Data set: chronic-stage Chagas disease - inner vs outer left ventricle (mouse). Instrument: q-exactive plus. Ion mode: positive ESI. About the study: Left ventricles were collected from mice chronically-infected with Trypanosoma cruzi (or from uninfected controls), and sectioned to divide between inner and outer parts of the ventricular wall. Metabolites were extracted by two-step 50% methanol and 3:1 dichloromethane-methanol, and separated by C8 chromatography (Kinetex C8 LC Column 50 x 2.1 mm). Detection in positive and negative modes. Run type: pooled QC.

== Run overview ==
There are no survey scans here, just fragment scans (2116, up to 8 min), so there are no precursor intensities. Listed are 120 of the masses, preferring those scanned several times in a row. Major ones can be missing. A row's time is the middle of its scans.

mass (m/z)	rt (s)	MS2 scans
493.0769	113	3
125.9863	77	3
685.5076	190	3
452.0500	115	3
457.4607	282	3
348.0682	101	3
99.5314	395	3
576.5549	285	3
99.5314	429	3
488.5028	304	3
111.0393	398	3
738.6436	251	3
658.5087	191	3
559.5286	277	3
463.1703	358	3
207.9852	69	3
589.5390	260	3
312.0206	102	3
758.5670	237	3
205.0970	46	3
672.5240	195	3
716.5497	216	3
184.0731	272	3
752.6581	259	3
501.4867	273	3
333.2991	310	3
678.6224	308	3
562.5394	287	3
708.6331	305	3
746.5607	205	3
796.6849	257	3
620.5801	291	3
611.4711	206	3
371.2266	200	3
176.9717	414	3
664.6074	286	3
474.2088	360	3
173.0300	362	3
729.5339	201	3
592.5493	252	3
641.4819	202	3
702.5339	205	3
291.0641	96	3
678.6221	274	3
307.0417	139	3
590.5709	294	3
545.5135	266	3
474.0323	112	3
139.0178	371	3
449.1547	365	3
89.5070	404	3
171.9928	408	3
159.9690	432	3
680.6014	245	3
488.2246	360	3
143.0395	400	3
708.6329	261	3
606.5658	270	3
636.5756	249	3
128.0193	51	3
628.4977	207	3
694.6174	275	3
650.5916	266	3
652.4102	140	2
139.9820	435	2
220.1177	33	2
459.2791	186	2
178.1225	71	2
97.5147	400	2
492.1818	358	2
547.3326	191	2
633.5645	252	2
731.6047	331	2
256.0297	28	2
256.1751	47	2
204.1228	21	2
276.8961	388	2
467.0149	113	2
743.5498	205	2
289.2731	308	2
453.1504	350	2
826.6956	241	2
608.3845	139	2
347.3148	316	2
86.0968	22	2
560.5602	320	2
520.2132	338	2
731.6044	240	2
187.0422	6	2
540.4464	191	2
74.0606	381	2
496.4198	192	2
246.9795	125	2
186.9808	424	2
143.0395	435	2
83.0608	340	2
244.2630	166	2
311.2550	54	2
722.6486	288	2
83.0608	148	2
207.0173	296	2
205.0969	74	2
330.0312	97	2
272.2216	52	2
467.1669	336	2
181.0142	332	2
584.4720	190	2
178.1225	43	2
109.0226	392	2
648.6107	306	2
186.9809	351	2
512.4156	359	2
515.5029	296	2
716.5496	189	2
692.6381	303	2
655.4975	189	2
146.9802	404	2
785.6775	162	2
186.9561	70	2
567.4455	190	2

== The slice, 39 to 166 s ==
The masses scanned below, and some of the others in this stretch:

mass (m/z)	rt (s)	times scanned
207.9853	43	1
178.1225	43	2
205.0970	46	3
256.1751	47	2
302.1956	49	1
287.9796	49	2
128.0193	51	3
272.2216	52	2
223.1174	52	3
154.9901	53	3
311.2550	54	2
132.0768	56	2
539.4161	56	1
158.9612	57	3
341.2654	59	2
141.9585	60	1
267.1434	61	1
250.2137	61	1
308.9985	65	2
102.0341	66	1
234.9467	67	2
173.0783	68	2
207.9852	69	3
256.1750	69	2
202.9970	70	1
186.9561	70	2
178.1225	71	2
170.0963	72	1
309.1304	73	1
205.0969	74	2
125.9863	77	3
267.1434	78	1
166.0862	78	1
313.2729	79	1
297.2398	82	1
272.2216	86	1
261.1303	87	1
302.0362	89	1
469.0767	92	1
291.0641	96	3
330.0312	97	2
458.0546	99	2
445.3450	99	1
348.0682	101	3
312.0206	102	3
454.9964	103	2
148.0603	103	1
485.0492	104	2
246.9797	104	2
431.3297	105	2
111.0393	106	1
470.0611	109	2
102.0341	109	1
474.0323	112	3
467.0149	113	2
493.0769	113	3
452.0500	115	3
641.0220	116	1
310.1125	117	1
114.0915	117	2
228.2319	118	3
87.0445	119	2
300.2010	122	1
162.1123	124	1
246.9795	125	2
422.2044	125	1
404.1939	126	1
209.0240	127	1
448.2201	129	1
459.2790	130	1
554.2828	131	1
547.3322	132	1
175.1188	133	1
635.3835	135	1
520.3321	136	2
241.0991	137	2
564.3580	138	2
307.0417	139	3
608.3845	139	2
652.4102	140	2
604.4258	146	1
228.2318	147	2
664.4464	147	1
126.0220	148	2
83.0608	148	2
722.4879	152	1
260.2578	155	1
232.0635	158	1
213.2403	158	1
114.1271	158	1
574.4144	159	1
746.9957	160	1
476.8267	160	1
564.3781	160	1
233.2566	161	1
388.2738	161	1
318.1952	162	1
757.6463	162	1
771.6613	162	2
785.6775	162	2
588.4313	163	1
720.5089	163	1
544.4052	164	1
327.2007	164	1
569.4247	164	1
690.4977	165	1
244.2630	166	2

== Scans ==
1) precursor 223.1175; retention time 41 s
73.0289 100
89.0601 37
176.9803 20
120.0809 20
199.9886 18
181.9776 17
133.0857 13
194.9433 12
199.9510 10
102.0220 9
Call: Ranked ion formulas (unconfirmed): C9H19O6+ 0.31. Low-mass fragments fit 120.0809 C8H10N+, 89.0601 C4H9O2+, 73.0289 C3H5O2+.

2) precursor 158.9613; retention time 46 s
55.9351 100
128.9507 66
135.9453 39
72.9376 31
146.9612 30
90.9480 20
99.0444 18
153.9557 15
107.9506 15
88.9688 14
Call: Likely salt cluster ion.

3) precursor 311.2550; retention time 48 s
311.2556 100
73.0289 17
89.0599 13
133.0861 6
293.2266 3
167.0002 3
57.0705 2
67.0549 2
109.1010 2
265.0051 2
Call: Ion formula probably C17H36NaO3+.
Peak formulas, by exact mass:
- 311.2556 C17H36NaO3+ (precursor)
- 109.1010 C8H13+
- 73.0289 C3H5O2+
- 67.0549 C5H7+
- 57.0705 C4H9+

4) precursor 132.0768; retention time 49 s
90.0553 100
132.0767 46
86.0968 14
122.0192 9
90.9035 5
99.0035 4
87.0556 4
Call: Likely Creatine, CN(CC(=O)O)C(=N)N (C4H9N3O2, [M+H]+). Class: Carboxylic acids and derivatives.
Peak formulas, by exact mass:
- 132.0767 C4H10N3O2+ (precursor)
- 90.0553 C3H8NO2+ loss of CH2N2
- 87.0556 C3H7N2O+ loss of CH3NO
Chance of each structure for C4H9N3O2 [M+H]+:
- Creatine, CN(CC(=O)O)C(=N)N: 0.87
- none of these: 0.13

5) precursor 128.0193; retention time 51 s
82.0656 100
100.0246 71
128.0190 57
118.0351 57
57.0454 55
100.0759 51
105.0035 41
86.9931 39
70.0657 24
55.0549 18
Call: Probably not a sample metabolite as such: magnesium adduct ion, MgC3H6NO3+.

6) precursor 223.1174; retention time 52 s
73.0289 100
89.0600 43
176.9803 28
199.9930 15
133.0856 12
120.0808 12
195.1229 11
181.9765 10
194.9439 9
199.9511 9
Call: Ranked ion formulas (unconfirmed): C9H19O6+ 0.54. Top candidate: [M+H]+ of C9H18O6. If C9H19O6+: fragment formulas: 195.1229 C8H19O5+, 89.0600 C4H9O2+, 73.0289 C3H5O2+. Precursor loses CO to 195.1229.

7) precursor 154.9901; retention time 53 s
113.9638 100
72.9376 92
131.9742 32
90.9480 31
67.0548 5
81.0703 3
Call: Likely inorganic or metal-containing ion.

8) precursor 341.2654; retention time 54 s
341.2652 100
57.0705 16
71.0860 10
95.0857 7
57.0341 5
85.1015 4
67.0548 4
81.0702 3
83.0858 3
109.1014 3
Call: Ranked ion formulas (unconfirmed): C18H38NaO4+ 0.09. Low-mass fragments fit 109.1014 C8H13+, 95.0857 C7H11+, 85.1015 C6H13+, 83.0858 C6H11+, 81.0702 C6H9+, 71.0860 C5H11+, 67.0548 C5H7+, 57.0705 C4H9+, 57.0341 C3H5O+.

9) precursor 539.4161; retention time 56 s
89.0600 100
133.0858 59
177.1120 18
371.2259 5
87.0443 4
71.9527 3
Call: Tentatively Octaethylene glycol monododecyl ether, CCCCCCCCCCCCOCCOCCOCCOCCOCCOCCOCCOCCO or a related isomer (C28H58O9, [M+H]+).
Peak formulas, by exact mass:
- 89.0600 C4H9O2+
Chance of each structure for C28H58O9 [M+H]+:
- Octaethylene glycol monododecyl ether, CCCCCCCCCCCCOCCOCCOCCOCCOCCOCCOCCOCCO: 0.46
- none of these: 0.54

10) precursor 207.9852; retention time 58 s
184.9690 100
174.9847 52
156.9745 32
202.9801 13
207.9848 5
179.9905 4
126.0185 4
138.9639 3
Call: Likely inorganic or metal-containing ion.

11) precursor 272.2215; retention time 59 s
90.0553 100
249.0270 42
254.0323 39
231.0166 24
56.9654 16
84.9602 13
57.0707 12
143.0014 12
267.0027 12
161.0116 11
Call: A weak lead: FA 12:0 amide of alanine, C15H29NO3, [M+H]+. Some main peaks are unassigned, so the spectrum may be mixed.

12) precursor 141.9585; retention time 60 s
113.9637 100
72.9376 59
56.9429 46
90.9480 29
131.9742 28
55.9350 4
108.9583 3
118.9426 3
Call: Likely inorganic or metal-containing ion.

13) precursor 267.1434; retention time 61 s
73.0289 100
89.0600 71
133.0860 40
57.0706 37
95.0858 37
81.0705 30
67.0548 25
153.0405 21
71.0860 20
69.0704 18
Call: C11H23O7+; most likely C11H22O7 as [M+H]+. No structure assigned.
Peak formulas, by exact mass:
- 153.0405 C4H9O6+
- 95.0858 C7H11+
- 89.0600 C4H9O2+
- 81.0705 C6H9+
- 73.0289 C3H5O2+
- 71.0860 C5H11+
- 69.0704 C5H9+
- 67.0548 C5H7+
- 57.0706 C4H9+
Chance of each structure for C11H22O7 [M+H]+:
- O=COCCOCCOCCOCCOCCO (in silico): 0.20
- none of these: 0.80

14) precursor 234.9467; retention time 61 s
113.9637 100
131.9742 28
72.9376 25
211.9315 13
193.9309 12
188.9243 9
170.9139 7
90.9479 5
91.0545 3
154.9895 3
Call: Likely inorganic or metal-containing ion.

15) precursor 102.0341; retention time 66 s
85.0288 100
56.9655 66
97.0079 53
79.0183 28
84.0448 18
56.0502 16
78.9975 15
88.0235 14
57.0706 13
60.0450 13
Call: No annotation.

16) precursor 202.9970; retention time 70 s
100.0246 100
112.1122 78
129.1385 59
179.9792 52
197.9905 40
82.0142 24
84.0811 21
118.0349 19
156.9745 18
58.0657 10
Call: Not annotated.

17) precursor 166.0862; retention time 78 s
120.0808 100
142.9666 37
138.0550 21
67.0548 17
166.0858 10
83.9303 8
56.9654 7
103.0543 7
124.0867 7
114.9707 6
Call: Likely Phenylalanine, NC(Cc1ccccc1)C(=O)O (C9H11NO2, [M+H]+).
Peak formulas, by exact mass:
- 166.0858 C9H12NO2+ (precursor)
- 138.0550 C7H8NO2+ loss of C2H4
- 120.0808 C8H10N+ phenylalanine immonium
- 103.0543 C8H7+ loss of CH5NO2
- 67.0548 C5H7+ loss of C4H5NO2
Chance of each structure for C9H11NO2 [M+H]+:
- Phenylalanine, NC(Cc1ccccc1)C(=O)O: 0.85
- none of these: 0.15

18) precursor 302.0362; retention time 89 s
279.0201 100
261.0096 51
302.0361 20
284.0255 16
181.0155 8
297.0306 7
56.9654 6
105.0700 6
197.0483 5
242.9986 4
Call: Precursor loses H2O to 284.0255.

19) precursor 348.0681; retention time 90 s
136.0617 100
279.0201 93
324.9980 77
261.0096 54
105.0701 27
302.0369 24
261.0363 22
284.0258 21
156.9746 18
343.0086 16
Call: Likely adenosine 5'-monophosphate, Nc1ncnc2c1ncn2C1OC(COP(=O)(O)O)C(O)C1O (C10H14N5O7P, [M+H]+). Some main peaks are unassigned, so the spectrum may be mixed.

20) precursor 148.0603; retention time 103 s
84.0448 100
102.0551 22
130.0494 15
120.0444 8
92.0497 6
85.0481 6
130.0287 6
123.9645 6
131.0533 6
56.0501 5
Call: Ion formula probably C5H10NO4+. This spectrum alone may not be enough to confirm it.
Peak formulas, by exact mass:
- 130.0494 C5H8NO3+ loss of H2O
- 102.0551 C4H8NO2+ loss of CH2O2
- 84.0448 C4H6NO+ loss of CH2O2 + H2O
- 56.0501 C3H6N+ loss of C2H4O4
Chance of each structure for C5H9NO4 [M+H]+:
- glutamic acid, NC(CCC(=O)O)C(=O)O: 0.56
- none of these: 0.44

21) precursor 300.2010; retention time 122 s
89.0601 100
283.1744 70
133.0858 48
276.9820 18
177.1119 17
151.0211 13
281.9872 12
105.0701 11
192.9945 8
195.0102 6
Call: Likely Hexaethylene glycol, OCCOCCOCCOCCOCCOCCO (C12H26O7, [M+NH4]+).
Peak formulas, by exact mass:
- 283.1744 C12H27O7+ loss of NH3
- 105.0701 C8H9+
- 89.0601 C4H9O2+ from *CCOCCO
Chance of each structure for C12H26O7 [M+NH4]+:
- Hexaethylene glycol, OCCOCCOCCOCCOCCOCCO: 0.89
- none of these: 0.11

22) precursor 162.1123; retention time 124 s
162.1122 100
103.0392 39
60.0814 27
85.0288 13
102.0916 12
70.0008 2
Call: Ion formula C7H16NO3+; adduct and structure open.
Peak formulas, by exact mass:
- 162.1122 C7H16NO3+ (precursor)
- 103.0392 C4H7O3+ loss of C3H9N
- 102.0916 C5H12NO+ loss of C2H4O2
- 85.0288 C4H5O2+
- 60.0814 C3H10N+

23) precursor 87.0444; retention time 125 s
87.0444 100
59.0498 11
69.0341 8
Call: Ion formula C4H7O2+; adduct and structure open.
Peak formulas, by exact mass:
- 87.0444 C4H7O2+ (precursor)
- 69.0341 C4H5O+ loss of H2O
- 59.0498 C3H7O+ loss of CO
Chance of each structure for C4H6O2 [M+H]+:
- 1,4-Butynediol, OCC#CCO: 0.14
- CC(O)=CC=O: 0.06
- 3,3-dimethyloxiran-2-one, CC1(C)OC1=O: 0.05
- none of these: 0.75

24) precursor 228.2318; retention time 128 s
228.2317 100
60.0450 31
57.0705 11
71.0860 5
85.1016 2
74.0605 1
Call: C14H30NO+; most likely C14H29NO as [M+H]+. No structure assigned.
Peak formulas, by exact mass:
- 228.2317 C14H30NO+ (precursor)
- 85.1016 C6H13+
- 71.0860 C5H11+
- 60.0450 C2H6NO+
- 57.0705 C4H9+
Chance of each structure for C14H29NO [M+H]+:
- N-dodecylacetamide, CCCCCCCCCCCCNC(C)=O: 0.32
- none of these: 0.68

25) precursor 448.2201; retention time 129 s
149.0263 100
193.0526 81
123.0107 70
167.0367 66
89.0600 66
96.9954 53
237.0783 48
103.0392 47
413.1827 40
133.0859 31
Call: Low-mass fragments fit 103.0392 C4H7O3+, 89.0600 C4H9O2+.

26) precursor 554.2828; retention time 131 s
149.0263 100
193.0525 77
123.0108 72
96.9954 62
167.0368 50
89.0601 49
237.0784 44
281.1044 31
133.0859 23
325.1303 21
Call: Low-mass fragments fit 89.0601 C4H9O2+.

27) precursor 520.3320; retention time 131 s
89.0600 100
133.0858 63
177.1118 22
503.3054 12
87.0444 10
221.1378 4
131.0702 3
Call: undecaethylene glycol, C22H46O12, [M+NH4]+, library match (level 2). SMILES OCCOCCOCCOCCOCCOCCOCCOCCOCCOCCOCCO.
Peak formulas, by exact mass:
- 503.3054 C22H47O12+ loss of NH3
- 221.1378 C10H21O5+ from *CCOCCOCCOCCOCCO
- 131.0702 C6H11O3+
- 89.0600 C4H9O2+ from *CCOCCO
- 87.0444 C4H7O2+

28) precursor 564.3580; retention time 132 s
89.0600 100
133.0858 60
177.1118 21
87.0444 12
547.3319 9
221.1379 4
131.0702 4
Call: C24H50O13, seen as [M+NH4]+. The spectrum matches dodecaethylene glycol, OCCOCCOCCOCCOCCOCCOCCOCCOCCOCCOCCOCCO (MSI level 2).
Peak formulas, by exact mass:
- 547.3319 C24H51O13+ loss of NH3
- 221.1379 C10H21O5+ from *CCOCCOCCOCCOCCO
- 131.0702 C6H11O3+
- 89.0600 C4H9O2+ from *CCOCCO
- 87.0444 C4H7O2+

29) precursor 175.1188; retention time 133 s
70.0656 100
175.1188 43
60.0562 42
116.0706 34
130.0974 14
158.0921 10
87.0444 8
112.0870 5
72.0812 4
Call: Neutral formula C6H14N4O2 ([M+H]+); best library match Arginine, SMILES C(N)(CCCNC(=N)N)C(=O)O.
Peak formulas, by exact mass:
- 175.1188 C6H15N4O2+ (precursor)
- 158.0921 C6H12N3O2+ loss of NH3
- 130.0974 C5H12N3O+ loss of CH3NO
- 116.0706 C5H10NO2+ from *CCCC(N)C(=O)O
- 112.0870 C5H10N3+ loss of CH5NO2
- 72.0812 C4H10N+
- 70.0656 C4H8N+

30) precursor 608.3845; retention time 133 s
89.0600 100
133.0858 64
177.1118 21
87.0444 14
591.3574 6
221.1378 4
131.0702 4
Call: [M+NH4]+ of C26H54O14. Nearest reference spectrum HO-PEG13-OH, OCCOCCOCCOCCOCCOCCOCCOCCOCCOCCOCCOCCOCCO; the fit is partial, so an isomer is as likely.
Peak formulas, by exact mass:
- 221.1378 C10H21O5+
- 89.0600 C4H9O2+
- 87.0444 C4H7O2+

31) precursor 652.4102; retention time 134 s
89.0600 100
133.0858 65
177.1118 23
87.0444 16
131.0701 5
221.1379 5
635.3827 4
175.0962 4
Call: Level 3: C28H58O15 | [M+NH4]+ | HO-PEG14-OH or isomer | OCCOCCOCCOCCOCCOCCOCCOCCOCCOCCOCCOCCOCCOCCO.
Peak formulas, by exact mass:
- 221.1379 C10H21O5+
- 175.0962 C8H15O4+
- 131.0701 C6H11O3+
- 89.0600 C4H9O2+
- 87.0444 C4H7O2+

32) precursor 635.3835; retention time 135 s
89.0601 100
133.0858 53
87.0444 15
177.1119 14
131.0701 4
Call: Comes out with scan 31, and together they fit one molecule, C28H58O15, as [M+NH4]+ there and [M+H]+ here. Likely HO-PEG14-OH, OCCOCCOCCOCCOCCOCCOCCOCCOCCOCCOCCOCCOCCOCCO (C28H58O15, [M+H]+). Class: Organooxygen compounds.
Peak formulas, by exact mass:
- 89.0601 C4H9O2+ from *CCOCCO
- 87.0444 C4H7O2+
Chance of each structure for C28H58O15 [M+H]+:
- HO-PEG14-OH, OCCOCCOCCOCCOCCOCCOCCOCCOCCOCCOCCOCCOCCOCCO: 0.83
- none of these: 0.17

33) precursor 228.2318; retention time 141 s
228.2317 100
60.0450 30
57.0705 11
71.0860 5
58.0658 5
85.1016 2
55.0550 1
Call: Ion formula C14H30NO+; adduct and structure open.
Peak formulas, by exact mass:
- 228.2317 C14H30NO+ (precursor)
- 85.1016 C6H13+
- 71.0860 C5H11+
- 60.0450 C2H6NO+
- 58.0658 C3H8N+
- 57.0705 C4H9+

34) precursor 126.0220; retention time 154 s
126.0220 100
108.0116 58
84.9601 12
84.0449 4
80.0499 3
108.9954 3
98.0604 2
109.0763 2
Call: C2H7NO3S, seen as [M+H]+; assigned to Taurine, NCCS(=O)(=O)O.
Peak formulas, by exact mass:
- 126.0220 C2H8NO3S+ (precursor)
- 108.9954 C2H5O3S+ loss of NH3
- 108.0116 C2H6NO2S+ loss of H2O
Chance of each structure for C2H7NO3S [M+H]+:
- Taurine, NCCS(=O)(=O)O: 0.98
- none of these: 0.02

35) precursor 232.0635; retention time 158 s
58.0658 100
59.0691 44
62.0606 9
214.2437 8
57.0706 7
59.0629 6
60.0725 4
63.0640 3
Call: Low-mass fragments fit 62.0606 C2H8NO+, 58.0658 C3H8N+, 57.0706 C4H9+.

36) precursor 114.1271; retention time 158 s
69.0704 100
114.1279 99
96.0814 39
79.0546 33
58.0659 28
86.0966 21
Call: [M+H]+ of C7H15N; best candidate, uncertain: N-ethylpiperidine, CCN1CCCCC1.
Peak formulas, by exact mass:
- 114.1279 C7H16N+ (precursor)
- 86.0966 C5H12N+ loss of C2H4
- 69.0704 C5H9+ loss of C2H7N
- 58.0659 C3H8N+ loss of C4H8
Chance of each structure for C7H15N [M+H]+:
- N-ethylpiperidine, CCN1CCCCC1: 0.51
- N,N,2-trimethylcyclobutan-1-amine, CC1CCC1N(C)C: 0.03
- none of these: 0.46

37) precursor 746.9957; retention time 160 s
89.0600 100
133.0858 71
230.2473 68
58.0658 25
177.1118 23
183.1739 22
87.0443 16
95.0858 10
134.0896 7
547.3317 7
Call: Low-mass fragments fit 95.0858 C7H11+, 89.0600 C4H9O2+, 87.0443 C4H7O2+, 58.0658 C3H8N+.

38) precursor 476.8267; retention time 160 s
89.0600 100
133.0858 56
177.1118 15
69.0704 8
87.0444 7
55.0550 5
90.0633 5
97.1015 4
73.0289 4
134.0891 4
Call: Low-mass fragments fit 89.0600 C4H9O2+, 87.0444 C4H7O2+, 69.0704 C5H9+.

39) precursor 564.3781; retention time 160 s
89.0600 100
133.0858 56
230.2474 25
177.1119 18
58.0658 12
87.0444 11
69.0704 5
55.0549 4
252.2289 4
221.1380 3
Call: Low-mass fragments fit 89.0600 C4H9O2+, 87.0444 C4H7O2+, 58.0658 C3H8N+.

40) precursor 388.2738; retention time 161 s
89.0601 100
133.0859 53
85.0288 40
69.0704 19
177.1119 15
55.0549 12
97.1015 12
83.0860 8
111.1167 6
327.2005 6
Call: Low-mass fragments fit 111.1167 C8H15+, 97.1015 C7H13+, 89.0601 C4H9O2+, 85.0288 C4H5O2+, 83.0860 C6H11+, 69.0704 C5H9+, 55.0549 C4H7+.

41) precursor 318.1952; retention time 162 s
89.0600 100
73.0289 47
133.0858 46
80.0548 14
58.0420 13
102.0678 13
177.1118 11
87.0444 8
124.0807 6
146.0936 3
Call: Low-mass fragments fit 89.0600 C4H9O2+, 87.0444 C4H7O2+, 73.0289 C3H5O2+.

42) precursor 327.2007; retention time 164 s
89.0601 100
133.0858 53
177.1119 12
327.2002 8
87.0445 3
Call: Ion formula C14H31O8+; adduct and structure open.
Peak formulas, by exact mass:
- 327.2002 C14H31O8+ (precursor)
- 89.0601 C4H9O2+

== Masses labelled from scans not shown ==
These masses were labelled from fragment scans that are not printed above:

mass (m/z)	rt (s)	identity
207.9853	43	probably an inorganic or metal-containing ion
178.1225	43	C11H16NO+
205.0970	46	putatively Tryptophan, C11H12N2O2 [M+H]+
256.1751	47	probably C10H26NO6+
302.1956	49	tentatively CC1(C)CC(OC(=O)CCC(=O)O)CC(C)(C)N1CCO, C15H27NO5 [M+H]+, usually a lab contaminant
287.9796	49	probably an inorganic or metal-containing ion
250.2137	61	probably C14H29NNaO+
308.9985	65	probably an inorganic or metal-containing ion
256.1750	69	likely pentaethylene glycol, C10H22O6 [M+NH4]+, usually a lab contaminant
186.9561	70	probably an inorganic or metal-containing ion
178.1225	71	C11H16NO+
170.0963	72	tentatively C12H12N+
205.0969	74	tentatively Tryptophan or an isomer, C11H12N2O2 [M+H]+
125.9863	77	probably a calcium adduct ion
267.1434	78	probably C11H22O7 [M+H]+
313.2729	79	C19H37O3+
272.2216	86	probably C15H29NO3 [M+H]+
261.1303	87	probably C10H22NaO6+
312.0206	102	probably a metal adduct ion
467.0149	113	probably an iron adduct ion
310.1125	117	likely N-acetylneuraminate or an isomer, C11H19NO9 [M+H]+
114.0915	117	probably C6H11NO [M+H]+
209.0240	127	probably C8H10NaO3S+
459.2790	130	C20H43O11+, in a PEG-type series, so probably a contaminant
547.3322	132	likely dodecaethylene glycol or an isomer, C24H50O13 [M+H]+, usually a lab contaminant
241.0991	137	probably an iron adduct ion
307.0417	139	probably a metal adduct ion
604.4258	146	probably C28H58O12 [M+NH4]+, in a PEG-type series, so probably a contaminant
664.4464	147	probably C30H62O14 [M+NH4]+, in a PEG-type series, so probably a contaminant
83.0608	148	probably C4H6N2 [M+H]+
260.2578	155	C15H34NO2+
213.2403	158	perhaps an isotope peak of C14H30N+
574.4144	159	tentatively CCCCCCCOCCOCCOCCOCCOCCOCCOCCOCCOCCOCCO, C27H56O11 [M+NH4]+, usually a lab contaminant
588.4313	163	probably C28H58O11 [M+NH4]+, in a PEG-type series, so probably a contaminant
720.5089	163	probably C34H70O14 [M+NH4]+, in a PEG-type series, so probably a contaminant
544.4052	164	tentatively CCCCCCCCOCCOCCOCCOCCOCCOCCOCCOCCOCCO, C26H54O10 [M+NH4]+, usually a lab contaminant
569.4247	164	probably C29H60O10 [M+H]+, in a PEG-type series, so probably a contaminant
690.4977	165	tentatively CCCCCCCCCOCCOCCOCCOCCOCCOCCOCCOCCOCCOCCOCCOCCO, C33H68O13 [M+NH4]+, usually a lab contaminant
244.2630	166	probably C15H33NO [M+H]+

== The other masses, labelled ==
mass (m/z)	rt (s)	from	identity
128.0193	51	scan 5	probably a magnesium adduct ion
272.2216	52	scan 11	tentatively FA 12:0 amide of alanine, C15H29NO3 [M+H]+ (the spectrum may be mixed)
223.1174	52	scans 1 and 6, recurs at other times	unassigned (perhaps background, or a peak's tail)
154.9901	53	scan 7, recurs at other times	probably an inorganic or metal-containing ion (perhaps background, or a peak's tail)
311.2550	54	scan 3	tentatively C17H36NaO3+
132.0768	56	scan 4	likely Creatine, C4H9N3O2 [M+H]+
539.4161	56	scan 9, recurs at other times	tentatively Octaethylene glycol monododecyl ether or an isomer, C28H58O9 [M+H]+, usually a lab contaminant (perhaps background, or a peak's tail)
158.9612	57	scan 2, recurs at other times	probably a salt cluster ion (perhaps background, or a peak's tail)
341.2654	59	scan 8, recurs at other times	unassigned (perhaps background, or a peak's tail)
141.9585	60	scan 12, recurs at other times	probably an inorganic or metal-containing ion (perhaps background, or a peak's tail)
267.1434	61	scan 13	probably C11H22O7 [M+H]+
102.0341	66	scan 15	unassigned
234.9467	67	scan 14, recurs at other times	probably an inorganic or metal-containing ion (perhaps background, or a peak's tail)
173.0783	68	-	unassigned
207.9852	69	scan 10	probably an inorganic or metal-containing ion
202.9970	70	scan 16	unassigned
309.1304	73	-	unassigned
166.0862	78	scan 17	likely Phenylalanine, C9H11NO2 [M+H]+
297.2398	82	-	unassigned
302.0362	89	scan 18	unassigned
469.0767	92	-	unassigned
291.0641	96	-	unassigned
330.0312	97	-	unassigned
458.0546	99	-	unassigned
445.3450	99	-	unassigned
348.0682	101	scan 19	likely adenosine 5'-monophosphate, C10H14N5O7P [M+H]+ (the spectrum may be mixed)
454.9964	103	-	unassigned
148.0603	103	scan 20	tentatively C5H10NO4+
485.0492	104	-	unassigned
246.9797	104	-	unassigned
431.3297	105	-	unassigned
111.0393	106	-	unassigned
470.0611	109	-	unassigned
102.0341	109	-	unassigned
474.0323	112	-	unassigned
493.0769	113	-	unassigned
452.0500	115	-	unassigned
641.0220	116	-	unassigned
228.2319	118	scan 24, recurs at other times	probably C14H29NO [M+H]+ (perhaps background, or a peak's tail)
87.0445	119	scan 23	C4H7O2+
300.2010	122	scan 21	likely Hexaethylene glycol, C12H26O7 [M+NH4]+, usually a lab contaminant
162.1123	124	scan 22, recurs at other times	C7H16NO3+ (perhaps background, or a peak's tail)
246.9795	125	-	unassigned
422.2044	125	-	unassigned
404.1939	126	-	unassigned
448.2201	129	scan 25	unassigned
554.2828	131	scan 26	unassigned
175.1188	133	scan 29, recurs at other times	putatively Arginine, C6H14N4O2 [M+H]+ (perhaps background, or a peak's tail)
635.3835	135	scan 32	likely HO-PEG14-OH, C28H58O15 [M+H]+, usually a lab contaminant
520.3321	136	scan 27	putatively undecaethylene glycol, C22H46O12 [M+NH4]+, usually a lab contaminant
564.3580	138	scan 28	putatively dodecaethylene glycol, C24H50O13 [M+NH4]+, usually a lab contaminant
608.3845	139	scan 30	tentatively HO-PEG13-OH or an isomer, C26H54O14 [M+NH4]+, usually a lab contaminant
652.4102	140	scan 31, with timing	probably [M+NH4]+ of the molecule that gives 635.3835 (likely HO-PEG14-OH), usually a lab contaminant
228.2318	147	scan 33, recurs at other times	C14H30NO+ (perhaps background, or a peak's tail)
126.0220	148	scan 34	Taurine, C2H7NO3S [M+H]+
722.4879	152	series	probably an ethoxylated polymer, in a series with steps of C2H4O
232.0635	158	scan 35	unassigned
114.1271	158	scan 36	tentatively N-ethylpiperidine, C7H15N [M+H]+
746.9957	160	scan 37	unassigned
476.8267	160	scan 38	unassigned
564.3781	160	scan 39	unassigned
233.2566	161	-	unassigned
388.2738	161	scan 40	unassigned
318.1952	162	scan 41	unassigned
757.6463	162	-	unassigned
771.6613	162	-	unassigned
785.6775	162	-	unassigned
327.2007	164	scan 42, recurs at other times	C14H31O8+ (perhaps background, or a peak's tail)

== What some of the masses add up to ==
- At 135 s, 2 masses probably come from one molecule, likely HO-PEG14-OH (C28H58O15), usually a lab contaminant: 635.3835 [M+H]+ and 652.4102 [M+NH4]+.